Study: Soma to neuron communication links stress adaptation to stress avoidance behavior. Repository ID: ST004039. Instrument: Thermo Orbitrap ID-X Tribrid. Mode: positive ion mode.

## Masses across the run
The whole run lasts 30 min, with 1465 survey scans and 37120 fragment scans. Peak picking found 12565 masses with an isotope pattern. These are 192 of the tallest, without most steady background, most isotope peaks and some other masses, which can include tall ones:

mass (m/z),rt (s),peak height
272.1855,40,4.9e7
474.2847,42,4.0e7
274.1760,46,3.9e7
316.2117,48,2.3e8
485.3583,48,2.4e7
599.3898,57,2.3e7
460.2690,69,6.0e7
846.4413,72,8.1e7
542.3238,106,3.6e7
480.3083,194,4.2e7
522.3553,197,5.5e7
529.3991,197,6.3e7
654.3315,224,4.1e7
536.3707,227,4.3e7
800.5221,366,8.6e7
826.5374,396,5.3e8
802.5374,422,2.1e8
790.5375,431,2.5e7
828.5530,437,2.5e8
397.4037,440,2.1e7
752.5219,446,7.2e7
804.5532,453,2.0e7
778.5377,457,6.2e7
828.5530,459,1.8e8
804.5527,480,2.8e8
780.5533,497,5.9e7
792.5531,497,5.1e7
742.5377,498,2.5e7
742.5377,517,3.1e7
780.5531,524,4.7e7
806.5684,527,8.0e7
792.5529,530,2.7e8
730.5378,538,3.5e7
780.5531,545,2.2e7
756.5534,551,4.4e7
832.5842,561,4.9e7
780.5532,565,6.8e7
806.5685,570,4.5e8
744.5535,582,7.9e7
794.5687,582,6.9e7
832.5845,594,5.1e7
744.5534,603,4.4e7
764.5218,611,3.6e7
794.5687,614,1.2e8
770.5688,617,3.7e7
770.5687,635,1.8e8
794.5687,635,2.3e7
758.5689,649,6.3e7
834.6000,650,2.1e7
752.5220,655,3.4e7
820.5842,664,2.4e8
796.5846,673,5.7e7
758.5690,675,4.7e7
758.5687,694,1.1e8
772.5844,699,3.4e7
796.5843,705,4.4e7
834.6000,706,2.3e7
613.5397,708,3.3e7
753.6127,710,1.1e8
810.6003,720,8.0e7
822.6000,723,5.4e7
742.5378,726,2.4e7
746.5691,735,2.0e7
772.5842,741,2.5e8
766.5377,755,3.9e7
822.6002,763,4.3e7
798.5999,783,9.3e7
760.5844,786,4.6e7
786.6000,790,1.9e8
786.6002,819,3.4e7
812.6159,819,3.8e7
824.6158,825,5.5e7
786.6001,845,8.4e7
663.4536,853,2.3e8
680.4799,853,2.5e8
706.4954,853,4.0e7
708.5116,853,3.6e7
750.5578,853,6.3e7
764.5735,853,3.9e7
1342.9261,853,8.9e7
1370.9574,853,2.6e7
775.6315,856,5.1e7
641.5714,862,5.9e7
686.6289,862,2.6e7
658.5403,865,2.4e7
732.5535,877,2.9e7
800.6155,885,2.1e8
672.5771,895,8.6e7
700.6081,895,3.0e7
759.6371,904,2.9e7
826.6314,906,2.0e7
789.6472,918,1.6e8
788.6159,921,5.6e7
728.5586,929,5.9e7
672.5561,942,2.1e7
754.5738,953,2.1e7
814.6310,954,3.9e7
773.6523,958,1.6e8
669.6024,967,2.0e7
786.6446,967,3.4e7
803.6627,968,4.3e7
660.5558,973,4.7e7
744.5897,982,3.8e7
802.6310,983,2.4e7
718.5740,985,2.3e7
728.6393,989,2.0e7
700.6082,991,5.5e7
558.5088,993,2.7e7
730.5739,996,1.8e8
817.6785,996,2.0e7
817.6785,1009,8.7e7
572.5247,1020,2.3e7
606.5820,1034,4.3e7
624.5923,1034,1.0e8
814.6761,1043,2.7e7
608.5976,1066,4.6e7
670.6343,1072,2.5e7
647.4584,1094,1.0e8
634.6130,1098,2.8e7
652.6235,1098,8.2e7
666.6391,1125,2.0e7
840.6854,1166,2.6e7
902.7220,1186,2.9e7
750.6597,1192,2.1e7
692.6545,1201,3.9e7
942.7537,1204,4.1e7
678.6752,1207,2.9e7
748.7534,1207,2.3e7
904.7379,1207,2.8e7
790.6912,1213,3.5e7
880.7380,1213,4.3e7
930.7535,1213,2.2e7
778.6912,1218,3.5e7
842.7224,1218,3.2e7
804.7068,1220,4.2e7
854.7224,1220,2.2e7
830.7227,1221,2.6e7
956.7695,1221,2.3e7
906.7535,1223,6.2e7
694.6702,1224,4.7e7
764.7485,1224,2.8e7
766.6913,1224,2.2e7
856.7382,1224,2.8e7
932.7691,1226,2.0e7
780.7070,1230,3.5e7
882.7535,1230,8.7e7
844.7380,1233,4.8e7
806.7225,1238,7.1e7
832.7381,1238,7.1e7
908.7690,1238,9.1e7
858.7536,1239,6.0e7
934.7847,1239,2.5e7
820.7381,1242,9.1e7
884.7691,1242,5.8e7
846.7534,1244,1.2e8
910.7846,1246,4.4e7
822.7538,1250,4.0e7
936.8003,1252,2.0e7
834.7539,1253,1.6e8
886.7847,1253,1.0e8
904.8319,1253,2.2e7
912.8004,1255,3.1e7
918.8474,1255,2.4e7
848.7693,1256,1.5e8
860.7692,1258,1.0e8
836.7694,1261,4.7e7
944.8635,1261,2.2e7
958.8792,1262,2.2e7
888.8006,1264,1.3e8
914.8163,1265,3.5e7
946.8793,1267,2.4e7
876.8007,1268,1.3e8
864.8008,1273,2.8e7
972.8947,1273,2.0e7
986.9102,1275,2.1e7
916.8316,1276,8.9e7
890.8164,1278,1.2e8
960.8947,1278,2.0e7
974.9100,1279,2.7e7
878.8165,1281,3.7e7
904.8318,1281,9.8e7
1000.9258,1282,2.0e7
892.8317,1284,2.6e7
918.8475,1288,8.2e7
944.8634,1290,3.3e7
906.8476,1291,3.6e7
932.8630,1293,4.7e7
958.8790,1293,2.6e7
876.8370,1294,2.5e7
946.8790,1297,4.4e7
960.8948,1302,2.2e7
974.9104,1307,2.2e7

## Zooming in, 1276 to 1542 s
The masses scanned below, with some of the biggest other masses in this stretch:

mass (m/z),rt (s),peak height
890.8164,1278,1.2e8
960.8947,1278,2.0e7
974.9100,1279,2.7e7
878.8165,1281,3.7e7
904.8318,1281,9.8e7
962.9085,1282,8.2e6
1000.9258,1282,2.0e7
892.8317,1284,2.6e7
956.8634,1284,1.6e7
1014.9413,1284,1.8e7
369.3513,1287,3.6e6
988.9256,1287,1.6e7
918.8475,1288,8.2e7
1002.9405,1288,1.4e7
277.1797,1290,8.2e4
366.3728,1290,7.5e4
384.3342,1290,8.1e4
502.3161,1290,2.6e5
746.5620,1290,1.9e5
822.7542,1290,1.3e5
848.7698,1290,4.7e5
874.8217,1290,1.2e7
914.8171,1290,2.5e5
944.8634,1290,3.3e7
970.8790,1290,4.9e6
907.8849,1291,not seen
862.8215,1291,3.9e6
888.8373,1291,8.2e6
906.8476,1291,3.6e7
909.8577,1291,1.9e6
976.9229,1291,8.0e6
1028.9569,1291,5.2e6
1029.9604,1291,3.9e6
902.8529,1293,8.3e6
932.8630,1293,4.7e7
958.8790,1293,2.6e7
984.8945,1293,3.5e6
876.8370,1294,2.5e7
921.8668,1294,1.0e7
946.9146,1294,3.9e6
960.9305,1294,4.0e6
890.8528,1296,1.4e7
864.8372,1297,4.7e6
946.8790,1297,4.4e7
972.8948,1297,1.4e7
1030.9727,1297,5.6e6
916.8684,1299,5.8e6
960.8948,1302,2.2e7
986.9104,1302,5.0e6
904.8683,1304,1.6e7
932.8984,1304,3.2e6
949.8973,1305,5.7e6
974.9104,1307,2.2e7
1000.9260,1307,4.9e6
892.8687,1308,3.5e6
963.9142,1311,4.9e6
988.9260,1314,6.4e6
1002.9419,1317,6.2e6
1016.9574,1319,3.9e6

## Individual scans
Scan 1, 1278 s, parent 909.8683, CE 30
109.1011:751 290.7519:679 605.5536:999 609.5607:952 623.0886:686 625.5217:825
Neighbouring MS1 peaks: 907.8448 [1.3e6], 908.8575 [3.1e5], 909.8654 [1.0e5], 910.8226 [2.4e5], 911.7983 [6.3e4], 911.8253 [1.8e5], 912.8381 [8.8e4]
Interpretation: The ion is C57H114NO6+. The selected precursor is its M+1 isotope peak.

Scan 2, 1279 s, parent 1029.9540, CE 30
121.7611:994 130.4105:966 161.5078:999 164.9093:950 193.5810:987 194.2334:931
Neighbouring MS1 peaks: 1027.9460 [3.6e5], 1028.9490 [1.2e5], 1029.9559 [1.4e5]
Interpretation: Ion formula probably C65H125N2O6+. Another ion of the same compound would help confirm this. Much of the strong signal is not assigned to this ion.

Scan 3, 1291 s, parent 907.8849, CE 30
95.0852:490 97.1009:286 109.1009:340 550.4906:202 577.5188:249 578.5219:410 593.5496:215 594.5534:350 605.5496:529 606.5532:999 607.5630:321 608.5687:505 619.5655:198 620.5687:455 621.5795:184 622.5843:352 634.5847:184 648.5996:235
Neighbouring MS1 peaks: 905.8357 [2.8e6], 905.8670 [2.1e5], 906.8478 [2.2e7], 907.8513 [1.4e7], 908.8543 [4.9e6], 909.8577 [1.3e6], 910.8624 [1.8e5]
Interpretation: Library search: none. No confident formula. Fragments with one fitting formula: 109.1009 C8H13+, 97.1009 C7H13+, 95.0852 C7H11+.

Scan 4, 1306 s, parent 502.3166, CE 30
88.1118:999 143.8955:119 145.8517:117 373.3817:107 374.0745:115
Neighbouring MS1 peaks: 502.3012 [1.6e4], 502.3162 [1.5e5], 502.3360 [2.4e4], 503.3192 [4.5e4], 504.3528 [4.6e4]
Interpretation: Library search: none. Candidate ion formulas, none certain: C29H44NO6+ 0.22. Fragments with one fitting formula: 88.1118 C5H14N+.

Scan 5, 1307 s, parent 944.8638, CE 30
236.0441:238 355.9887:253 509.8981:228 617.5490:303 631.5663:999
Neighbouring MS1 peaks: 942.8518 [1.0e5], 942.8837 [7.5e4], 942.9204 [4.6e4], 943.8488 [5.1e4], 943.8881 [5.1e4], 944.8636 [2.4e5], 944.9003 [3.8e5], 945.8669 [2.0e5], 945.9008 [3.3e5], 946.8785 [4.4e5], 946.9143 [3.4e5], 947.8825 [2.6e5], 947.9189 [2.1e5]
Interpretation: Ion C60H114NO6+, likely [M+NH4]+ of C60H110O6; structure open. Class: Glycerolipids.
Peak formulas, by exact mass: 617.5490 = C40H73O4+ | 631.5663 = C41H75O4+

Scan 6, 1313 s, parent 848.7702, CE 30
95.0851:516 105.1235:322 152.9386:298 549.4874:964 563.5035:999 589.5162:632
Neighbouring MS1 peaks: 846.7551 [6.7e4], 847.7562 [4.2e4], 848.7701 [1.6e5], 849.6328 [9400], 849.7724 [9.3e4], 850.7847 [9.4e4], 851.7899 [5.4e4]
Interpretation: triacylglycerol; TG 50:2; C53H98O6; [M+NH4]+. Only the total of carbons and double bonds is known.
Peak formulas, by exact mass: 95.0851 = C7H11+ | 549.4874 = C35H65O4+ | 563.5035 = C36H67O4+ | 589.5162 = C38H69O4+

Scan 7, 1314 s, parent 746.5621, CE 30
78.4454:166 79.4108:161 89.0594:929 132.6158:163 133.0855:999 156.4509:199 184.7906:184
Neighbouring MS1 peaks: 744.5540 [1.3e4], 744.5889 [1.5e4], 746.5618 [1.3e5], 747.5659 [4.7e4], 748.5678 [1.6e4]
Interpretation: Ion formula probably C37H80NO13+.
Peak formulas, by exact mass: 89.0594 = C4H9O2+ | 133.0855 = C6H13O3+

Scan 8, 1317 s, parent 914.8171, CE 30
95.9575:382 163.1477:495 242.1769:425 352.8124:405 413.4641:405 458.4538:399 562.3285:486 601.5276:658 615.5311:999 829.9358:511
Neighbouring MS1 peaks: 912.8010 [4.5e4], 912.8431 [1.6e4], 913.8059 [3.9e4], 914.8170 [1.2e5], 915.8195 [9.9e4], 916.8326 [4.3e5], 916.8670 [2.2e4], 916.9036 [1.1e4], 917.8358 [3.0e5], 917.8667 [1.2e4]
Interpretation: The ion is C58H108NO6+.

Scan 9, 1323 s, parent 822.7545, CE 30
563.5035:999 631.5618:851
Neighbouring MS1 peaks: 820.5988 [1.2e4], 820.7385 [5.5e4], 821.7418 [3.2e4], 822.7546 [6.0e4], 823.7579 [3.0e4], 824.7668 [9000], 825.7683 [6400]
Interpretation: Ion formula probably C51H100NO6+.
Peak formulas, by exact mass: 563.5035 = C36H67O4+

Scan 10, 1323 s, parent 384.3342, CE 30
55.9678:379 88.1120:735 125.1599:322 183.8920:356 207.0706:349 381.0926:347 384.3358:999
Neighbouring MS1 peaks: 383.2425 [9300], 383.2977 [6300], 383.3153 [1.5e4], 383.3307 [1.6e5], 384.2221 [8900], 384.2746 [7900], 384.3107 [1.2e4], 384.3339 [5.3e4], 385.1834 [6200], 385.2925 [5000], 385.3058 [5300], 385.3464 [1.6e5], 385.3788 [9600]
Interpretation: Ion formula probably C27H43O+. The selected precursor is its M+1 isotope peak.

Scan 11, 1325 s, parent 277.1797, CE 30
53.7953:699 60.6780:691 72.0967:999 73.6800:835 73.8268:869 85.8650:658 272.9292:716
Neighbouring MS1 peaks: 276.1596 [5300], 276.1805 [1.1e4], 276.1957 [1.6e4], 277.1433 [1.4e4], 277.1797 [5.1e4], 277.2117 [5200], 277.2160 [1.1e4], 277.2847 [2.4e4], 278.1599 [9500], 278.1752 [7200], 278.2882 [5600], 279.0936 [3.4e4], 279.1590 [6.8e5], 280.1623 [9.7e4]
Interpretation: Ion formula probably C17H25O3+. Another ion of the same compound would help confirm this. Much of the strong signal is not assigned to this ion. The spectrum may be mixed.

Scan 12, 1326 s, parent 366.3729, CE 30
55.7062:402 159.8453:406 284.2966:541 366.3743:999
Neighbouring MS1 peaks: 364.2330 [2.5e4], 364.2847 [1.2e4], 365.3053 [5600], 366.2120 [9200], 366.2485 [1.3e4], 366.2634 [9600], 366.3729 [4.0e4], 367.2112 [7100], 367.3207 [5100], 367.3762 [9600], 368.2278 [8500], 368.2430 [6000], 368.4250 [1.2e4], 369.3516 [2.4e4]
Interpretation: Ion formula probably C24H48NO+. This scan alone may not settle the call.

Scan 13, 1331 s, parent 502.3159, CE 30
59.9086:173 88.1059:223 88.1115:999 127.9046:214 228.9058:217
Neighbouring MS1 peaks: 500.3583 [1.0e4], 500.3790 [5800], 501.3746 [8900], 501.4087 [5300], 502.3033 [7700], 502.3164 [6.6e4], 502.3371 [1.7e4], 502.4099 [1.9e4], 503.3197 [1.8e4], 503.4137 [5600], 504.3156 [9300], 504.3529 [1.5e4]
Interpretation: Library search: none. Candidate ion formulas, none certain: C29H44NO6+ 0.19. Fragments with one fitting formula: 88.1115 C5H14N+.

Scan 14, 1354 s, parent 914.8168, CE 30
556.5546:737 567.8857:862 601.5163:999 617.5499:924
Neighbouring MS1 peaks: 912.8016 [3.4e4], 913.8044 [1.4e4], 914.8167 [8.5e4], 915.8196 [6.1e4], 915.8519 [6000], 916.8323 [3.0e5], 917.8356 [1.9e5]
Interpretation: Ion C58H108NO6+, likely [M+NH4]+ of C58H104O6; structure open. Class: Glycerolipids.
Peak formulas, by exact mass: 601.5163 = C39H69O4+ | 617.5499 = C40H73O4+

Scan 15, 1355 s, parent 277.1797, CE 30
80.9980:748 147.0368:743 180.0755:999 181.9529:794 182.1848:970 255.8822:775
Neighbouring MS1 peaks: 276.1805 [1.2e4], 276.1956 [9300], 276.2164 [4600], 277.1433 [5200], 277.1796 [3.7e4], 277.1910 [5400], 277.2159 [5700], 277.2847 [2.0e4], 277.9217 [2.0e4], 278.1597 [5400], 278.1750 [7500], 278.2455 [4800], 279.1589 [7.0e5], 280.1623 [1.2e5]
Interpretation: Ion formula probably C17H25O3+. Another ion of the same compound would help confirm this. Much of the strong signal is not assigned to this ion. The spectrum may be mixed.

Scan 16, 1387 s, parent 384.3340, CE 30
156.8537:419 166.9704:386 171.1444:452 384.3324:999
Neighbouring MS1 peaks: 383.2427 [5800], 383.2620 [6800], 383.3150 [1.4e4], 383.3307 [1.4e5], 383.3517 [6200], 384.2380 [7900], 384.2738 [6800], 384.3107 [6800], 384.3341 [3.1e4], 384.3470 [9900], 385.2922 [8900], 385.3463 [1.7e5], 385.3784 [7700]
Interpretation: Ion formula probably C27H43O+. The selected precursor is its M+1 isotope peak. The spectrum may be mixed.

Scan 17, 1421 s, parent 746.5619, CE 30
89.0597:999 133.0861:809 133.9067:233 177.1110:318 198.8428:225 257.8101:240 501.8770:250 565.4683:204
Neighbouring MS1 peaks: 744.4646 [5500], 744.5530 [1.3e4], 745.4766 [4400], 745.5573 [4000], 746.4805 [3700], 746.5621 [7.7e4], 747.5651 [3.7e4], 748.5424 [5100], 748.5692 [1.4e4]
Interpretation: Ion formula probably C37H80NO13+. Class: Organooxygen compounds.
Peak formulas, by exact mass: 89.0597 = C4H9O2+ | 133.0861 = C6H13O3+ | 177.1110 = C8H17O4+ | 565.4683 = C34H63NO5+•

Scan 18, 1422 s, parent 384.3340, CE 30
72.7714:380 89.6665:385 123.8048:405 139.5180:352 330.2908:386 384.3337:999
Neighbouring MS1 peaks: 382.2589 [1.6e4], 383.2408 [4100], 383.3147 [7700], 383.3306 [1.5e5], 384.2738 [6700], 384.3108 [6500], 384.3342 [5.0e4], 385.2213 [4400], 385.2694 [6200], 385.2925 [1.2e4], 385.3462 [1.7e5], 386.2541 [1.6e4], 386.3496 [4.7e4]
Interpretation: The ion is C27H43O+. The selected precursor is its M+1 isotope peak.

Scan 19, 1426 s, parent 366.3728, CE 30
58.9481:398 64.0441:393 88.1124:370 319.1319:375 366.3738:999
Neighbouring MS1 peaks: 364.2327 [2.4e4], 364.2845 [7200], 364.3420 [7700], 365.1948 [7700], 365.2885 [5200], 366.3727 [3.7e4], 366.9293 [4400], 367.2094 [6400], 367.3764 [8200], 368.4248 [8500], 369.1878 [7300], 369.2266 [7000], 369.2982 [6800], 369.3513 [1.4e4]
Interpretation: Ion formula probably C24H48NO+. This scan alone may not settle the call.

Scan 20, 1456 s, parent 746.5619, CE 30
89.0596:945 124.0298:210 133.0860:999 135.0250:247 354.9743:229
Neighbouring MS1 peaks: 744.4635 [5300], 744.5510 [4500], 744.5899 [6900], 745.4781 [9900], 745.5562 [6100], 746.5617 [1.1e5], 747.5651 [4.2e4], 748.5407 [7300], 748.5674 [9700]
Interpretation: [M+NH4]+ of C37H76O13; a weak lead is CCCCCCCCCCCCCOCCOCCOCCOCCOCCOCCOCCOCCOCCOCCOCCOCCO or something close to it.
Peak formulas, by exact mass: 89.0596 = C4H9O2+ | 133.0860 = C6H13O3+
Structure candidates for C37H76O13 [M+NH4]+, most likely first: CCCCCCCCCCCCCOCCOCCOCCOCCOCCOCCOCCOCCOCCOCCOCCOCCO 0.16 | something else 0.84

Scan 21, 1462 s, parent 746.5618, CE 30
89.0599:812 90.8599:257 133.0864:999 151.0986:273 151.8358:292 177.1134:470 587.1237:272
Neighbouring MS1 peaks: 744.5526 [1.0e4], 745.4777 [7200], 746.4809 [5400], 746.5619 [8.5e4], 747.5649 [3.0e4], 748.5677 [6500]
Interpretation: Ion formula probably C37H80NO13+. Class: Organooxygen compounds.
Peak formulas, by exact mass: 89.0599 = C4H9O2+ | 133.0864 = C6H13O3+ | 151.0986 = C9H13NO+•

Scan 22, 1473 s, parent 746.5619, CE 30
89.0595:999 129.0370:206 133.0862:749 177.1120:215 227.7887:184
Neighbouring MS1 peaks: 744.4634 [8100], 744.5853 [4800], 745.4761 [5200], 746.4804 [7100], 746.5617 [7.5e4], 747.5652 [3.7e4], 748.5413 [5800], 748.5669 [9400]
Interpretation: [M+NH4]+ of C37H76O13; a weak lead is CCCCCCCCCCCCCOCCOCCOCCOCCOCCOCCOCCOCCOCCOCCOCCOCCO or something close to it.
Peak formulas, by exact mass: 89.0595 = C4H9O2+ | 133.0862 = C6H13O3+ | 177.1120 = C8H17O4+
Structure candidates for C37H76O13 [M+NH4]+, most likely first: CCCCCCCCCCCCCOCCOCCOCCOCCOCCOCCOCCOCCOCCOCCOCCOCCO 0.28 | something else 0.72

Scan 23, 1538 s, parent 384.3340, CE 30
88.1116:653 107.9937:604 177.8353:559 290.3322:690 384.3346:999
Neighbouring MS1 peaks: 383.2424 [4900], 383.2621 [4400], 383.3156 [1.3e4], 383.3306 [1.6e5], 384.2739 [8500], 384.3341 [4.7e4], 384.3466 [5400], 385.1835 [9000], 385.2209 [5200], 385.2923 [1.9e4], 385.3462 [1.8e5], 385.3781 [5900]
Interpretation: Ion formula probably C27H43O+. The selected precursor is its M+1 isotope peak.

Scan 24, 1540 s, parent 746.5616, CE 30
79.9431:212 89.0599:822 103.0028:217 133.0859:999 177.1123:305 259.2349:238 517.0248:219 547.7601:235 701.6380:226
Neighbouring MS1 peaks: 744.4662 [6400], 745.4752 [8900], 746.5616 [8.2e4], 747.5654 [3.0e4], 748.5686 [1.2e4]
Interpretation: Ion formula probably C37H80NO13+.
Peak formulas, by exact mass: 89.0599 = C4H9O2+ | 103.0028 = C3H3O4+ | 133.0859 = C6H13O3+ | 177.1123 = C8H17O4+
Structure candidates for C37H76O13 [M+NH4]+, most likely first: CCCCCCCCCCCCCOCCOCCOCCOCCOCCOCCOCCOCCOCCOCCOCCOCCO 0.31 | something else 0.69

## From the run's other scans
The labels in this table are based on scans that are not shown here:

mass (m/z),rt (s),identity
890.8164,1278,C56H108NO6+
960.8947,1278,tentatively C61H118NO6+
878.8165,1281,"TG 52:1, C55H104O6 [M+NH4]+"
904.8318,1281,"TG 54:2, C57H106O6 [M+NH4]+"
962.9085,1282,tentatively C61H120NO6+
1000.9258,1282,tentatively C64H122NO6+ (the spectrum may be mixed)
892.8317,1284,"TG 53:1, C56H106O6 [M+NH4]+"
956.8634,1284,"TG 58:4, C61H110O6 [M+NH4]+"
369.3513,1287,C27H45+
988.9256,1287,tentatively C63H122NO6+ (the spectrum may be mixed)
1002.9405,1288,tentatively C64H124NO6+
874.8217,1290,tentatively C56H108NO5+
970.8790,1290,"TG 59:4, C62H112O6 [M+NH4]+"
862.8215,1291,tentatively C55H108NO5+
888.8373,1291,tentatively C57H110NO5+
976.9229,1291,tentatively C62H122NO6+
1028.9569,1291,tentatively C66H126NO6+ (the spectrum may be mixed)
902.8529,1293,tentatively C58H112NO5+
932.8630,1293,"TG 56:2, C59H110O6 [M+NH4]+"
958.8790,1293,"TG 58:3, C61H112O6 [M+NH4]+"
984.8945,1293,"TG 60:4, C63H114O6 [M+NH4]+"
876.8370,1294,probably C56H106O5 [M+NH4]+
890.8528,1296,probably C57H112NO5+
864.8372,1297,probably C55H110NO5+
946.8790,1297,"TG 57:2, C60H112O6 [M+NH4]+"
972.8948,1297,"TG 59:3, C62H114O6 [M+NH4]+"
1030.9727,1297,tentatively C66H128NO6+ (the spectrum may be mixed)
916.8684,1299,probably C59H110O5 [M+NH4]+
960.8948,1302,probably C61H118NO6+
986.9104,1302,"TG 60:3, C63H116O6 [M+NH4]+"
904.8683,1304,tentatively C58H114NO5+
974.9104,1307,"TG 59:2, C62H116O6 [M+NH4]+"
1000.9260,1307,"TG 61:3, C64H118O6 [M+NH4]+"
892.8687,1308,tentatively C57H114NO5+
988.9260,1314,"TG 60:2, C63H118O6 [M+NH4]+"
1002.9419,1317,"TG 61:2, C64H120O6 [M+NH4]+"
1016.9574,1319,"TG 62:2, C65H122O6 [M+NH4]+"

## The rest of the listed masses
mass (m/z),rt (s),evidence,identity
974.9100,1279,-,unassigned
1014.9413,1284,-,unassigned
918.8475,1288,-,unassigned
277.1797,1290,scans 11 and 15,tentatively C17H25O3+ (the spectrum may be mixed)
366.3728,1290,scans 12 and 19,tentatively C24H48NO+
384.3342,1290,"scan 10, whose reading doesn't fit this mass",unassigned
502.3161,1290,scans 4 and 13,unassigned
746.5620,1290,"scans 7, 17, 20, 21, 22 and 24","tentatively CCCCCCCCCCCCCOCCOCCOCCOCCOCCOCCOCCOCCOCCOCCOCCOCCO or an isomer, C37H76O13 [M+NH4]+, usually a lab contaminant"
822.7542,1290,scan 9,tentatively C51H100NO6+
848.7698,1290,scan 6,"TG 50:2, C53H98O6 [M+NH4]+"
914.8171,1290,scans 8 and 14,probably C58H104O6 [M+NH4]+
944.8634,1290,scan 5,probably C60H110O6 [M+NH4]+
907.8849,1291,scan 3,unassigned
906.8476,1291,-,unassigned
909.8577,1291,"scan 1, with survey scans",probably an isotope peak of 906.8476
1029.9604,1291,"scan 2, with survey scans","probably an isotope peak of 1028.9569, and not the ion that its scan alone suggests"
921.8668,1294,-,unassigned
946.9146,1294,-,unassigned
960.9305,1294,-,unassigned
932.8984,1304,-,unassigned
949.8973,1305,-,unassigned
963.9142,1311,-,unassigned